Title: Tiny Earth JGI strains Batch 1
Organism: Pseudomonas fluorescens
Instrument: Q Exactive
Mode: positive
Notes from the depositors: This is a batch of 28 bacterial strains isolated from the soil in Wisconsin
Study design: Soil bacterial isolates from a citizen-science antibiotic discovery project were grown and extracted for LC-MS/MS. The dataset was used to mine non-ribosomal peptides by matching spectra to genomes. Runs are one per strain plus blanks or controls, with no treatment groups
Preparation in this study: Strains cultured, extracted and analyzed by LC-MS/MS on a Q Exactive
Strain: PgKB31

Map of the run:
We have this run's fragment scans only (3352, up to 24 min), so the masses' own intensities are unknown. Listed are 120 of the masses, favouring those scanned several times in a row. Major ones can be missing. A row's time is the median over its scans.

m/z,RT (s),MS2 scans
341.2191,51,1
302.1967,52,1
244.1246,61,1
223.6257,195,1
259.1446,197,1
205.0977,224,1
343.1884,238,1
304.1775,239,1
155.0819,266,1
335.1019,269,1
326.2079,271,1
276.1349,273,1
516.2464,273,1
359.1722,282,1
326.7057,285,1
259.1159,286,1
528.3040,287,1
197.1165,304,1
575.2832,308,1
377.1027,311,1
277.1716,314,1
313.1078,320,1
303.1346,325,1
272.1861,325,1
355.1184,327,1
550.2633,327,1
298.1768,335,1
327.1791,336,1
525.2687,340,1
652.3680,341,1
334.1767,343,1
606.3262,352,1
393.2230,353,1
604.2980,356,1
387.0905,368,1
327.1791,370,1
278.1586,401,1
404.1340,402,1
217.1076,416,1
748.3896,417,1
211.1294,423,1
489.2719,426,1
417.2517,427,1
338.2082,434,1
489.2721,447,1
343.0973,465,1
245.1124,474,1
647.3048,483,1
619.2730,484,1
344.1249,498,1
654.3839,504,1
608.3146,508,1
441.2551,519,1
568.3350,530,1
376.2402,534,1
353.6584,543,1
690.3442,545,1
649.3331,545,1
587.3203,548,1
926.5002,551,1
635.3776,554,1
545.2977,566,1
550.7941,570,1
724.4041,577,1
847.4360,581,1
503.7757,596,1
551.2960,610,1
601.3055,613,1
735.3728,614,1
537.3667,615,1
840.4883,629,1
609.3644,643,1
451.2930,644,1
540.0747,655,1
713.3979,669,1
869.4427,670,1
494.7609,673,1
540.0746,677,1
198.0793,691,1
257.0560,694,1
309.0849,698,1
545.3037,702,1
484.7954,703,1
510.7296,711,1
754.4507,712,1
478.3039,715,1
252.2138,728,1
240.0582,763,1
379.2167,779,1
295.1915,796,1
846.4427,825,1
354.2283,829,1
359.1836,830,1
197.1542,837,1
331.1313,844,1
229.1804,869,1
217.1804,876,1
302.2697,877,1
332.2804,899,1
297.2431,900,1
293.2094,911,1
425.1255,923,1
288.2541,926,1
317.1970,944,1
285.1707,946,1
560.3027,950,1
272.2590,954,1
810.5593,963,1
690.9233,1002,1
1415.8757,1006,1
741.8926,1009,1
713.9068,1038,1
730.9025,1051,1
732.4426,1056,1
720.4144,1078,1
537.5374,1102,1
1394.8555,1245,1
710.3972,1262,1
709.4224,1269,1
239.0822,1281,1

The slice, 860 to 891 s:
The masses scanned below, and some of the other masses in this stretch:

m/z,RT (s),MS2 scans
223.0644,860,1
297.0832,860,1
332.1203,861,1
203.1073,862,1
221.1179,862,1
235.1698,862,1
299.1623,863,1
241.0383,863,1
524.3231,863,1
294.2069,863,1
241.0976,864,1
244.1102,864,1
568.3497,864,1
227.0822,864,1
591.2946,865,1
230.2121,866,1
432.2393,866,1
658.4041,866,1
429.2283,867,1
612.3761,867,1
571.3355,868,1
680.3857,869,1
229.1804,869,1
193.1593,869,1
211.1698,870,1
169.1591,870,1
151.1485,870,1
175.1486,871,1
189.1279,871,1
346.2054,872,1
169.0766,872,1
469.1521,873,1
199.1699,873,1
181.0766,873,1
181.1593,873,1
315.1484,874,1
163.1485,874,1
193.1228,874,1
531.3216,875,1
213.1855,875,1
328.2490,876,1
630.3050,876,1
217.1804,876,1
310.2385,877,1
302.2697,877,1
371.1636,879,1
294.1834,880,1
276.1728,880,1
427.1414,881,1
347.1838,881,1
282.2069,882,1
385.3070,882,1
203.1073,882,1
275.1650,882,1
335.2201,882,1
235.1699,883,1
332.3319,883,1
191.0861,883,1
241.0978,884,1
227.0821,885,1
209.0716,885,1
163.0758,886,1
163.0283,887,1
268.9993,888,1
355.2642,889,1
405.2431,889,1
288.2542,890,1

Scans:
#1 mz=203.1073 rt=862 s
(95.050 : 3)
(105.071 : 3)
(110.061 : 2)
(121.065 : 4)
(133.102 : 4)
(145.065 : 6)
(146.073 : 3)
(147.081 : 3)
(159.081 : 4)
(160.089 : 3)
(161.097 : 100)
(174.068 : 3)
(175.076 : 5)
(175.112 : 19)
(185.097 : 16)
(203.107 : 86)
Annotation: Composition C13H15O2+; not identified further.
Annotated peaks: 121.065 = C8H9O+ (C5H6O lost) | 145.065 = C10H9O+ (C3H6O lost) | 161.097 = C11H13O+ (C2H2O lost) | 175.076 = C11H11O2+ (C2H4 lost) | 175.112 = C12H15O+ (CO lost) | 185.097 = C13H13O+ (H2O lost) | 203.107 = C13H15O2+ precursor

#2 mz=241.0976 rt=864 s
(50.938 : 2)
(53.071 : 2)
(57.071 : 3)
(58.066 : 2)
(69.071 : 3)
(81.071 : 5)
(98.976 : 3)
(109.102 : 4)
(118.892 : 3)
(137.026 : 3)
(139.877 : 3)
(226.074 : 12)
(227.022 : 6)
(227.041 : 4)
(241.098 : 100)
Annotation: Best ion formula, uncertain: C14H13N2O2+.

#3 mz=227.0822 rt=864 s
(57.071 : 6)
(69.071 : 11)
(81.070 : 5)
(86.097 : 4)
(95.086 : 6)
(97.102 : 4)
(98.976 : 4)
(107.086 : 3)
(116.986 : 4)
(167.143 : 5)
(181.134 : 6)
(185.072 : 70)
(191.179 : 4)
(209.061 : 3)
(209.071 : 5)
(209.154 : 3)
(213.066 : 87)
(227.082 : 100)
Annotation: C13H11N2O2+; most likely C13H10N2O2 as [M+H]+. No structure assigned.
Annotated peaks: 185.072 = C11H9N2O+ (C2H2O lost) | 209.071 = C13H9N2O+ (H2O lost) | 213.066 = C12H9N2O2+ (CH2 lost) | 227.082 = C13H11N2O2+ precursor

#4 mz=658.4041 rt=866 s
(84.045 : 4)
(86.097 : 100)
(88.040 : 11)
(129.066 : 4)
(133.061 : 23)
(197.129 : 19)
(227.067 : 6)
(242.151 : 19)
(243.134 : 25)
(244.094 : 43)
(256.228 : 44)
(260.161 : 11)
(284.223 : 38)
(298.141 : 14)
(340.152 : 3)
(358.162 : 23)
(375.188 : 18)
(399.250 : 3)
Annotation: Best ion formula, uncertain: C31H56N5O10+.
Annotated peaks: 84.045 = C4H6NO+ | 86.097 = C5H12N+ | 88.040 = C3H6NO2+ | 133.061 = C4H9N2O3+ | 197.129 = C10H17N2O2+ | 227.067 = C9H11N2O5+ | 242.151 = C11H20N3O3+ | 243.134 = C11H19N2O4+ | 244.094 = C9H14N3O5+ | 256.228 = C15H30NO2+ | 260.161 = C11H22N3O4+ | 284.223 = C16H30NO3+ | 298.141 = C13H20N3O5+ | 358.162 = C15H24N3O7+ | 375.188 = C15H27N4O7+

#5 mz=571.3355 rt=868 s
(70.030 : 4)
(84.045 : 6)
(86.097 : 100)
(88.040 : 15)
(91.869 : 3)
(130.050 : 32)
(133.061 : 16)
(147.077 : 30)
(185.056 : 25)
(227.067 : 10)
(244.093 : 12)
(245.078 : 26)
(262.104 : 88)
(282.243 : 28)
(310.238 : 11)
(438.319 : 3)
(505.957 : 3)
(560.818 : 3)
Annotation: Small ions: 147.077 C5H11N2O3+, 130.050 C5H8NO3+, 88.040 C3H6NO2+, 86.097 C5H12N+, 84.045 C4H6NO+. Commonly read as 86.097 (leucine or isoleucine immonium), though other structures fit.

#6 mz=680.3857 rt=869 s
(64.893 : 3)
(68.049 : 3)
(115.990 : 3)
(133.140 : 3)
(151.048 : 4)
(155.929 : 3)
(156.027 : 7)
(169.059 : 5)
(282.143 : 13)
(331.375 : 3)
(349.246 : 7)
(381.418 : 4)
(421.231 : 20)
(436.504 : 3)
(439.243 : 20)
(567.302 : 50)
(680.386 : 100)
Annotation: Best ion formula, uncertain: C31H55N5NaO10+.
Annotated peaks: 151.048 = C5H8N2NaO2+ | 156.027 = C4H7NNaO4+ | 169.059 = C5H10N2NaO3+ | 282.143 = C11H21N3NaO4+ | 349.246 = C15H33N4O5+ | 439.243 = C20H36N2NaO7+ | 567.302 = C25H44N4NaO9+ | 680.386 = C31H55N5NaO10+ precursor

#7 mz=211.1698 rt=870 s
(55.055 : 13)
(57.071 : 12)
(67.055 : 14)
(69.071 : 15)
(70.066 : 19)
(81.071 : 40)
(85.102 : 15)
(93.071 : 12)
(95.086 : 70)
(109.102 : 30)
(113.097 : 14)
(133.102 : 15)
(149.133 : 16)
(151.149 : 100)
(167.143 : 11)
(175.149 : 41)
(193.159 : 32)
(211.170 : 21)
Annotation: Precursor ion composition C13H23O2+; no structure assigned.
Annotated peaks: 55.055 = C4H7+ | 57.071 = C4H9+ | 67.055 = C5H7+ | 69.071 = C5H9+ | 81.071 = C6H9+ | 85.102 = C6H13+ | 93.071 = C7H9+ | 95.086 = C7H11+ | 109.102 = C8H13+ | 113.097 = C7H13O+ (C6H10O lost) | 133.102 = C10H13+ | 149.133 = C11H17+ (C2H6O2 lost) | 151.149 = C11H19+ (C2H4O2 lost) | 167.143 = C11H19O+ (C2H4O lost) | 175.149 = C13H19+ (2 H2O lost) | 193.159 = C13H21O+ (H2O lost) | 211.170 = C13H23O2+ precursor

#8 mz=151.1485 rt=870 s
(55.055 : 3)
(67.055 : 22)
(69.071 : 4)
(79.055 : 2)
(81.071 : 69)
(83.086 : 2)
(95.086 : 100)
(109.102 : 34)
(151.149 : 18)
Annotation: Composition C11H19+; not identified further.
Annotated peaks: 67.055 = C5H7+ (C6H12 lost) | 69.071 = C5H9+ (C6H10 lost) | 81.071 = C6H9+ (C5H10 lost) | 95.086 = C7H11+ (C4H8 lost) | 109.102 = C8H13+ (C3H6 lost) | 151.149 = C11H19+ precursor

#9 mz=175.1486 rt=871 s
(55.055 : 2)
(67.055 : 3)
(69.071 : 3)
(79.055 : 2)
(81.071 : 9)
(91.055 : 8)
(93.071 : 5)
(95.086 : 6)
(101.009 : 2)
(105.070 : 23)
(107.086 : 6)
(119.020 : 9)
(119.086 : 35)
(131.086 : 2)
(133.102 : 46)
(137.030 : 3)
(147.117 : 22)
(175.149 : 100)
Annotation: Composition C13H19+; not identified further.
Ranked candidates for C13H20O [M+H-H2O]+: 2,5,5-trimethyl-1,3,6,7-tetrahydronaphthalen-2-ol, CC1(O)CC=C2C(=CCCC2(C)C)C1, p=12% | CC1=CC2=CC(O)CC(C)(C)C2CC1 (in silico), p=3% | none of these, p=85%
Annotated peaks: 55.055 = C4H7+ | 67.055 = C5H7+ | 69.071 = C5H9+ | 81.071 = C6H9+ (C7H10 lost) | 91.055 = C7H7+ (C6H12 lost) | 93.071 = C7H9+ (C6H10 lost) | 95.086 = C7H11+ (C6H8 lost) | 105.070 = C8H9+ (C5H10 lost) | 107.086 = C8H11+ (C5H8 lost) | 119.086 = C9H11+ (C4H8 lost) | 131.086 = C10H11+ (C3H8 lost) | 133.102 = C10H13+ (C3H6 lost) | 147.117 = C11H15+ (C2H4 lost) | 175.149 = C13H19+ precursor

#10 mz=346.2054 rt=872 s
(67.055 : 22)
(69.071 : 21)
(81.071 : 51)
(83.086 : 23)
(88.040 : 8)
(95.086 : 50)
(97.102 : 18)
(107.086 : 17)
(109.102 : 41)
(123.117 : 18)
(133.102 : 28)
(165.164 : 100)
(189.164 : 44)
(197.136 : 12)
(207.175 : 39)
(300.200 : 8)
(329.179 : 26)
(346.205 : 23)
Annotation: Composition C17H32NO4S+; not identified further.
Annotated peaks: 67.055 = C5H7+ | 69.071 = C5H9+ | 81.071 = C6H9+ | 83.086 = C6H11+ | 88.040 = C3H6NO2+ | 95.086 = C7H11+ | 97.102 = C7H13+ | 107.086 = C8H11+ | 109.102 = C8H13+ | 123.117 = C9H15+ | 133.102 = C10H13+ | 165.164 = C12H21+ | 189.164 = C14H21+ | 197.136 = C12H21S+ | 207.175 = C14H23O+ | 300.200 = C16H30NO2S+ (CH2O2 lost) | 329.179 = C17H29O4S+ (NH3 lost) | 346.205 = C17H32NO4S+ precursor

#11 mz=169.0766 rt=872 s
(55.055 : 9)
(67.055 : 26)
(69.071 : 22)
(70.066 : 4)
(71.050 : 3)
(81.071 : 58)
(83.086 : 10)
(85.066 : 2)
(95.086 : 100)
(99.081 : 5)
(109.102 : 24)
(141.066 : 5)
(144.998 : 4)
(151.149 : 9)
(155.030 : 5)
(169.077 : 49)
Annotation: Small ions: 109.102 C8H13+, 95.086 C7H11+.

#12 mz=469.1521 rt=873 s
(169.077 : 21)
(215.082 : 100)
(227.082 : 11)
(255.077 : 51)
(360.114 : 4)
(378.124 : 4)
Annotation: C26H21N4O5+; most likely C26H20N4O5 as [M+H]+. No structure assigned.
Annotated peaks: 169.077 = C11H9N2+ | 215.082 = C12H11N2O2+ | 227.082 = C13H11N2O2+ | 255.077 = C14H11N2O3+

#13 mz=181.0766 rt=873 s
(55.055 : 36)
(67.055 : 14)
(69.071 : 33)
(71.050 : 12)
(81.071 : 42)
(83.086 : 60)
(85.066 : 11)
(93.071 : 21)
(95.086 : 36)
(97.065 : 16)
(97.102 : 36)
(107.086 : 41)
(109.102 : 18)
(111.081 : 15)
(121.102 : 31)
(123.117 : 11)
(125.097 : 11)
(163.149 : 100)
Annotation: Small ions: 121.102 C9H13+, 107.086 C8H11+, 95.086 C7H11+, 93.071 C7H9+.

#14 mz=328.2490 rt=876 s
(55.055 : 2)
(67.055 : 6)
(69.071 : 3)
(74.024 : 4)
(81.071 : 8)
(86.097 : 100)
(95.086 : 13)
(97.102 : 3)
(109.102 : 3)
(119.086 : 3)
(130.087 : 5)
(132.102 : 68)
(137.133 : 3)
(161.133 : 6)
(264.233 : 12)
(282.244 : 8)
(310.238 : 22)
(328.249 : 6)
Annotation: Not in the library, but it fragments like 3-hydroxylauroyl leucine (CCCCCCCCCC(O)CC(=O)NC(CC(C)C)C(=O)O) offset by -2.0157 = -H2. Likely C18H33NO4, observed as [M+H]+.
Annotated peaks: 55.055 = C4H7+ | 67.055 = C5H7+ | 69.071 = C5H9+ | 74.024 = C2H4NO2+ | 81.071 = C6H9+ | 86.097 = C5H12N+ | 95.086 = C7H11+ | 97.102 = C7H13+ | 119.086 = C9H11+ | 130.087 = C6H12NO2+ | 132.102 = C6H14NO2+ | 161.133 = C12H17+ | 264.233 = C17H30NO+ (CH2O2 + H2O lost) | 282.244 = C17H32NO2+ (CH2O2 lost) | 310.238 = C18H32NO3+ (H2O lost) | 328.249 = C18H34NO4+ precursor

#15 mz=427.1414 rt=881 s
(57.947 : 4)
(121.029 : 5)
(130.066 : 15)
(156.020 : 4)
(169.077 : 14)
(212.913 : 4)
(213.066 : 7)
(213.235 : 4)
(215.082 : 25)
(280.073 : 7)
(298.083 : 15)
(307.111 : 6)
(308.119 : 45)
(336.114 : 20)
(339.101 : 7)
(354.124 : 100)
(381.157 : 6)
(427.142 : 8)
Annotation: C24H19N4O4+; most likely C24H18N4O4 as [M+H]+. No structure assigned.
Ranked candidates for C24H18N4O4 [M+H]+: O=C(O)c1cc2c([nH]c3ccccc32)c(C2NC(C(=O)O)Cc3c2[nH]c2ccccc32)n1 (in silico), p=22% | none of these, p=78%
Annotated peaks: 121.029 = C7H5O2+ | 130.066 = C9H8N+ | 169.077 = C11H9N2+ | 213.066 = C12H9N2O2+ | 215.082 = C12H11N2O2+ | 280.073 = C15H10N3O3+ | 298.083 = C15H12N3O4+ | 308.119 = C21H14N3+ | 336.114 = C22H14N3O+ (C2H5NO3 lost) | 354.124 = C22H16N3O2+ (C2H3NO2 lost) | 427.142 = C24H19N4O4+ precursor

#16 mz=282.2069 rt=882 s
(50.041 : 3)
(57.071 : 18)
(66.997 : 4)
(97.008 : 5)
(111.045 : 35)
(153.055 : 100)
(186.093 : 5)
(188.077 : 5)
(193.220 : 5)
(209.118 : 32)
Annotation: C16H28NO3+; most likely C16H24O3 as [M+NH4]+. No structure assigned.
Ranked candidates for C16H24O3 [M+NH4]+: (3,5-ditert-butyl-4-hydroxyphenyl) acetate, CC(=O)Oc1cc(C(C)(C)C)c(O)c(C(C)(C)C)c1, p=13% | none of these, p=87%
Annotated peaks: 57.071 = C4H9+ | 111.045 = C6H7O2+ | 153.055 = C8H9O3+ | 209.118 = C12H17O3+ (C4H11N lost)

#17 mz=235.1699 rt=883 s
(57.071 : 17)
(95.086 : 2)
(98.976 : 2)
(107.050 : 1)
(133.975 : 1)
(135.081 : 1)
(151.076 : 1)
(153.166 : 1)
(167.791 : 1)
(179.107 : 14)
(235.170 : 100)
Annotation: Likely 3,5-Ditert-butyl-4-hydroxybenzaldehyde, CC(C)(C)c1cc(C=O)cc(C(C)(C)C)c1O (C15H22O2, [M+H]+).
Ranked candidates for C15H22O2 [M+H]+: 3,5-Ditert-butyl-4-hydroxybenzaldehyde, CC(C)(C)c1cc(C=O)cc(C(C)(C)C)c1O, p=86% | 3,5-Di-tert-butylsalicylaldehyde, CC(C)(C)c1cc(C=O)c(O)c(C(C)(C)C)c1, p=6% | none of these, p=8%
Annotated peaks: 57.071 = C4H9+ (*C(C)(C)C) | 95.086 = C7H11+ | 107.050 = C7H7O+ | 135.081 = C9H11O+ | 151.076 = C9H11O2+ (C6H12 lost) | 179.107 = C11H15O2+ (*c1cc(C=O)cc(C(C)(C)C)c1O) | 235.170 = C15H23O2+ precursor

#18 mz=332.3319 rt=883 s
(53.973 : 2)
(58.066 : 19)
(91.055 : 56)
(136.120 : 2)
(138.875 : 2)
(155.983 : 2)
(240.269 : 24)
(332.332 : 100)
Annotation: [M]+ of C23H42N: Benzyl-dimethyl-tetradecylammonium, CCCCCCCCCCCCCC[N+](C)(C)Cc1ccccc1, or an isomer much like it.
Annotated peaks: 58.066 = C3H8N+ | 91.055 = C7H7+ | 240.269 = C16H34N+ (C7H8 lost) | 332.332 = C23H42N+ precursor

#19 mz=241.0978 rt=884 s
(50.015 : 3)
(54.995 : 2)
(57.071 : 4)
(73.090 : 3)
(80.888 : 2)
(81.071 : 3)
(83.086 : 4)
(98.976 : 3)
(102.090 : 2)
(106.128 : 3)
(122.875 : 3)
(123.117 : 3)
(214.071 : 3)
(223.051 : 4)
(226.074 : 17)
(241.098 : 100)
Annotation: C14H13N2O2+; most likely C14H12N2O2 as [M+H]+. No structure assigned.

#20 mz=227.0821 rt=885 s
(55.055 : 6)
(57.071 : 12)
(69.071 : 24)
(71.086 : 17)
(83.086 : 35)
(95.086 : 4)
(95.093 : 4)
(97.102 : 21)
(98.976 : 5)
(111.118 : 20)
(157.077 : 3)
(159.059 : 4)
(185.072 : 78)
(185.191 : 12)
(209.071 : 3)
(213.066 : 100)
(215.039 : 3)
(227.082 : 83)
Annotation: [M+H]+ of C13H10N2O2; a weak lead is COC(=O)c1nccc2c1[nH]c1ccccc12 or something close to it.
Ranked candidates for C13H10N2O2 [M+H]+: COC(=O)c1nccc2c1[nH]c1ccccc12, p=41% | methyl 9H-pyrido[3,4-b]indole-3-carboxylate, COC(=O)c1cc2c(cn1)[nH]c1ccccc12, p=26% | none of these, p=33%
Annotated peaks: 185.072 = C11H9N2O+ (C2H2O lost) | 213.066 = C12H9N2O2+ (CH2 lost) | 227.082 = C13H11N2O2+ precursor

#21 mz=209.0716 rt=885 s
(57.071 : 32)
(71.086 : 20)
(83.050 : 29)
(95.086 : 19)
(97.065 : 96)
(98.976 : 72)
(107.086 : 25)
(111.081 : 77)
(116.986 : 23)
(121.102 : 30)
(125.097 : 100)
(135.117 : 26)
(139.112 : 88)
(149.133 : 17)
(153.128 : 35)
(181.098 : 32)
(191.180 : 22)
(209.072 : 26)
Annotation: Best ion formula, uncertain: C13H9N2O+. This ion alone may not settle the call.

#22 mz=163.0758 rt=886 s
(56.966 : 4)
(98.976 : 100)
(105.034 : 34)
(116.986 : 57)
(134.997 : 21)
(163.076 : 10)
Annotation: Probably not a sample metabolite as such: calcium adduct ion, CaC4H15N2O2+.

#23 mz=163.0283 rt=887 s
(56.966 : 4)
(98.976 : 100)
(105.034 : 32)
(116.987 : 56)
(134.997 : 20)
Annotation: Likely inorganic or metal-containing ion.

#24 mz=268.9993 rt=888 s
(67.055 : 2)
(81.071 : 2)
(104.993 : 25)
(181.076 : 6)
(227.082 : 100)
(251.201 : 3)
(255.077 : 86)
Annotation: Probably not a sample metabolite as such: salt cluster ion, C6H9O6Na4+. A better scan would help confirm this.

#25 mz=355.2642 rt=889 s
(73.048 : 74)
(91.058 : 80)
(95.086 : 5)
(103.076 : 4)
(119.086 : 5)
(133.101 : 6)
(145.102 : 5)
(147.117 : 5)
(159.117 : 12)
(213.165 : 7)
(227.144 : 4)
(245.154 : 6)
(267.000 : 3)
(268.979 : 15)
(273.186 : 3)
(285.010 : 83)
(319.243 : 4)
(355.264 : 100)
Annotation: Likely siloxane background ion.

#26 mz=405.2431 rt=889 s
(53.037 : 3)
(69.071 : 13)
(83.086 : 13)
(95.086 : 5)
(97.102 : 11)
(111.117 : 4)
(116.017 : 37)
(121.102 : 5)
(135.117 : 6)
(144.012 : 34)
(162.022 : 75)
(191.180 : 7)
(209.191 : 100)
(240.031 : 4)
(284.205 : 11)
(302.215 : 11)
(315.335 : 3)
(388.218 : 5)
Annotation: Best ion formula, uncertain: C19H37N2O5S+.
Ranked candidates for C19H36N2O5S [M+H]+: CCCCCCCCCCCC(O)CC(=O)NC(CS)C(=O)NCC(=O)O (in silico), p=16% | none of these, p=84%
Annotated peaks: 69.071 = C5H9+ | 83.086 = C6H11+ | 95.086 = C7H11+ | 97.102 = C7H13+ | 116.017 = C4H6NOS+ | 121.102 = C9H13+ | 135.117 = C10H15+ | 144.012 = C5H6NO2S+ | 162.022 = C5H8NO3S+ | 191.180 = C14H23+ | 209.191 = C14H25O+ | 284.205 = C16H30NOS+ | 302.215 = C16H32NO2S+

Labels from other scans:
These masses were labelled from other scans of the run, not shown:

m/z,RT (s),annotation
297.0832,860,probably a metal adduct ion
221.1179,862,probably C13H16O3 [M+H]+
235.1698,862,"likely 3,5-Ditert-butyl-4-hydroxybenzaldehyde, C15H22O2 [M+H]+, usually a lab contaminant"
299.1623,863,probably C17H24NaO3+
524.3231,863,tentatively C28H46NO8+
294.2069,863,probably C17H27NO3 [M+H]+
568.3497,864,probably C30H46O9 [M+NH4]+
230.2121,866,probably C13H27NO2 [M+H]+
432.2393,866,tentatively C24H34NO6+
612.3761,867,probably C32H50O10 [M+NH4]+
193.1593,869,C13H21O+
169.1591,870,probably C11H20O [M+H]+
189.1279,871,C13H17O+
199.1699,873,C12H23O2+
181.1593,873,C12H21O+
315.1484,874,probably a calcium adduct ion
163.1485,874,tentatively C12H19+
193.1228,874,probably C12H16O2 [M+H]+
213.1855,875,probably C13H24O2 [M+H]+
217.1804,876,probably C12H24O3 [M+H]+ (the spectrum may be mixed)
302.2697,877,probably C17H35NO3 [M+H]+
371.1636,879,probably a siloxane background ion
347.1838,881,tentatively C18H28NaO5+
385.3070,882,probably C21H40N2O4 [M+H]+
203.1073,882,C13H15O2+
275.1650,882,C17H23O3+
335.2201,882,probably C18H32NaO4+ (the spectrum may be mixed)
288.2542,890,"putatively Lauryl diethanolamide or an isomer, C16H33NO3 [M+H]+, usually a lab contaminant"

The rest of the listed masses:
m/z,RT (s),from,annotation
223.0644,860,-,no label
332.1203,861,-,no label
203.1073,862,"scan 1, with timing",probably [M+H-H2O]+ of the molecule that gives 221.1179 (C13H16O3)
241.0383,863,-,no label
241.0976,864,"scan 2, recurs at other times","tentatively C14H13N2O2+ (perhaps background, or a peak's tail)"
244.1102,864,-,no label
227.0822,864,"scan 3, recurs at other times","probably C13H10N2O2 [M+H]+ (perhaps background, or a peak's tail)"
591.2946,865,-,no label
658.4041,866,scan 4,tentatively C31H56N5O10+
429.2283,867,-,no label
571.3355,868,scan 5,no label
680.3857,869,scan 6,tentatively C31H55N5NaO10+
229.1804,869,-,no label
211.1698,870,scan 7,C13H23O2+
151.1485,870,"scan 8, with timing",probably [M+H-H2O]+ of the molecule that gives 169.1591 (C11H20O)
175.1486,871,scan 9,C13H19+
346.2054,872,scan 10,C17H32NO4S+
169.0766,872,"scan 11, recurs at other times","no label (perhaps background, or a peak's tail)"
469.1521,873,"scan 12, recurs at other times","probably C26H20N4O5 [M+H]+ (perhaps background, or a peak's tail)"
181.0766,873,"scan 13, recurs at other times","no label (perhaps background, or a peak's tail)"
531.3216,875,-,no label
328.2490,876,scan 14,probably C18H33NO4 [M+H]+
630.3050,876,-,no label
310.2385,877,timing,probably [M+H-H2O]+ of the molecule that gives 328.2490 (C18H33NO4)
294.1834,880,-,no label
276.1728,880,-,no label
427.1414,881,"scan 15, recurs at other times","probably C24H18N4O4 [M+H]+ (perhaps background, or a peak's tail)"
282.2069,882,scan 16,probably C16H24O3 [M+NH4]+
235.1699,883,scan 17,"likely 3,5-Ditert-butyl-4-hydroxybenzaldehyde, C15H22O2 [M+H]+, usually a lab contaminant"
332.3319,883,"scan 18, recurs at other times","Benzyl-dimethyl-tetradecylammonium or an isomer, C23H42N [M]+, usually a lab contaminant (perhaps background, or a peak's tail)"
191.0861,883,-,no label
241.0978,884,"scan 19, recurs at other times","probably C14H12N2O2 [M+H]+ (perhaps background, or a peak's tail)"
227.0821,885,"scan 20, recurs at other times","tentatively COC(=O)c1nccc2c1[nH]c1ccccc12 or an isomer, C13H10N2O2 [M+H]+ (perhaps background, or a peak's tail)"
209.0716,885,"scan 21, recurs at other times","tentatively C13H9N2O+ (perhaps background, or a peak's tail)"
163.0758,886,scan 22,probably a calcium adduct ion
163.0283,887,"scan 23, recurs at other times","probably an inorganic or metal-containing ion (perhaps background, or a peak's tail)"
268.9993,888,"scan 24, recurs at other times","probably a salt cluster ion (perhaps background, or a peak's tail)"
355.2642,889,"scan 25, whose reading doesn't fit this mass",no label
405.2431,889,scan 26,tentatively C19H37N2O5S+

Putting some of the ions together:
- At 862 s, 2 masses probably come from one molecule, C13H16O3: 221.1179 [M+H]+ and 203.1073 [M+H-H2O]+.
- At 870 s, 2 masses probably come from one molecule, C11H20O: 169.1591 [M+H]+ and 151.1485 [M+H-H2O]+.
- At 876 s, 2 masses probably come from one molecule, C18H33NO4: 328.2490 [M+H]+ and 310.2385 [M+H-H2O]+.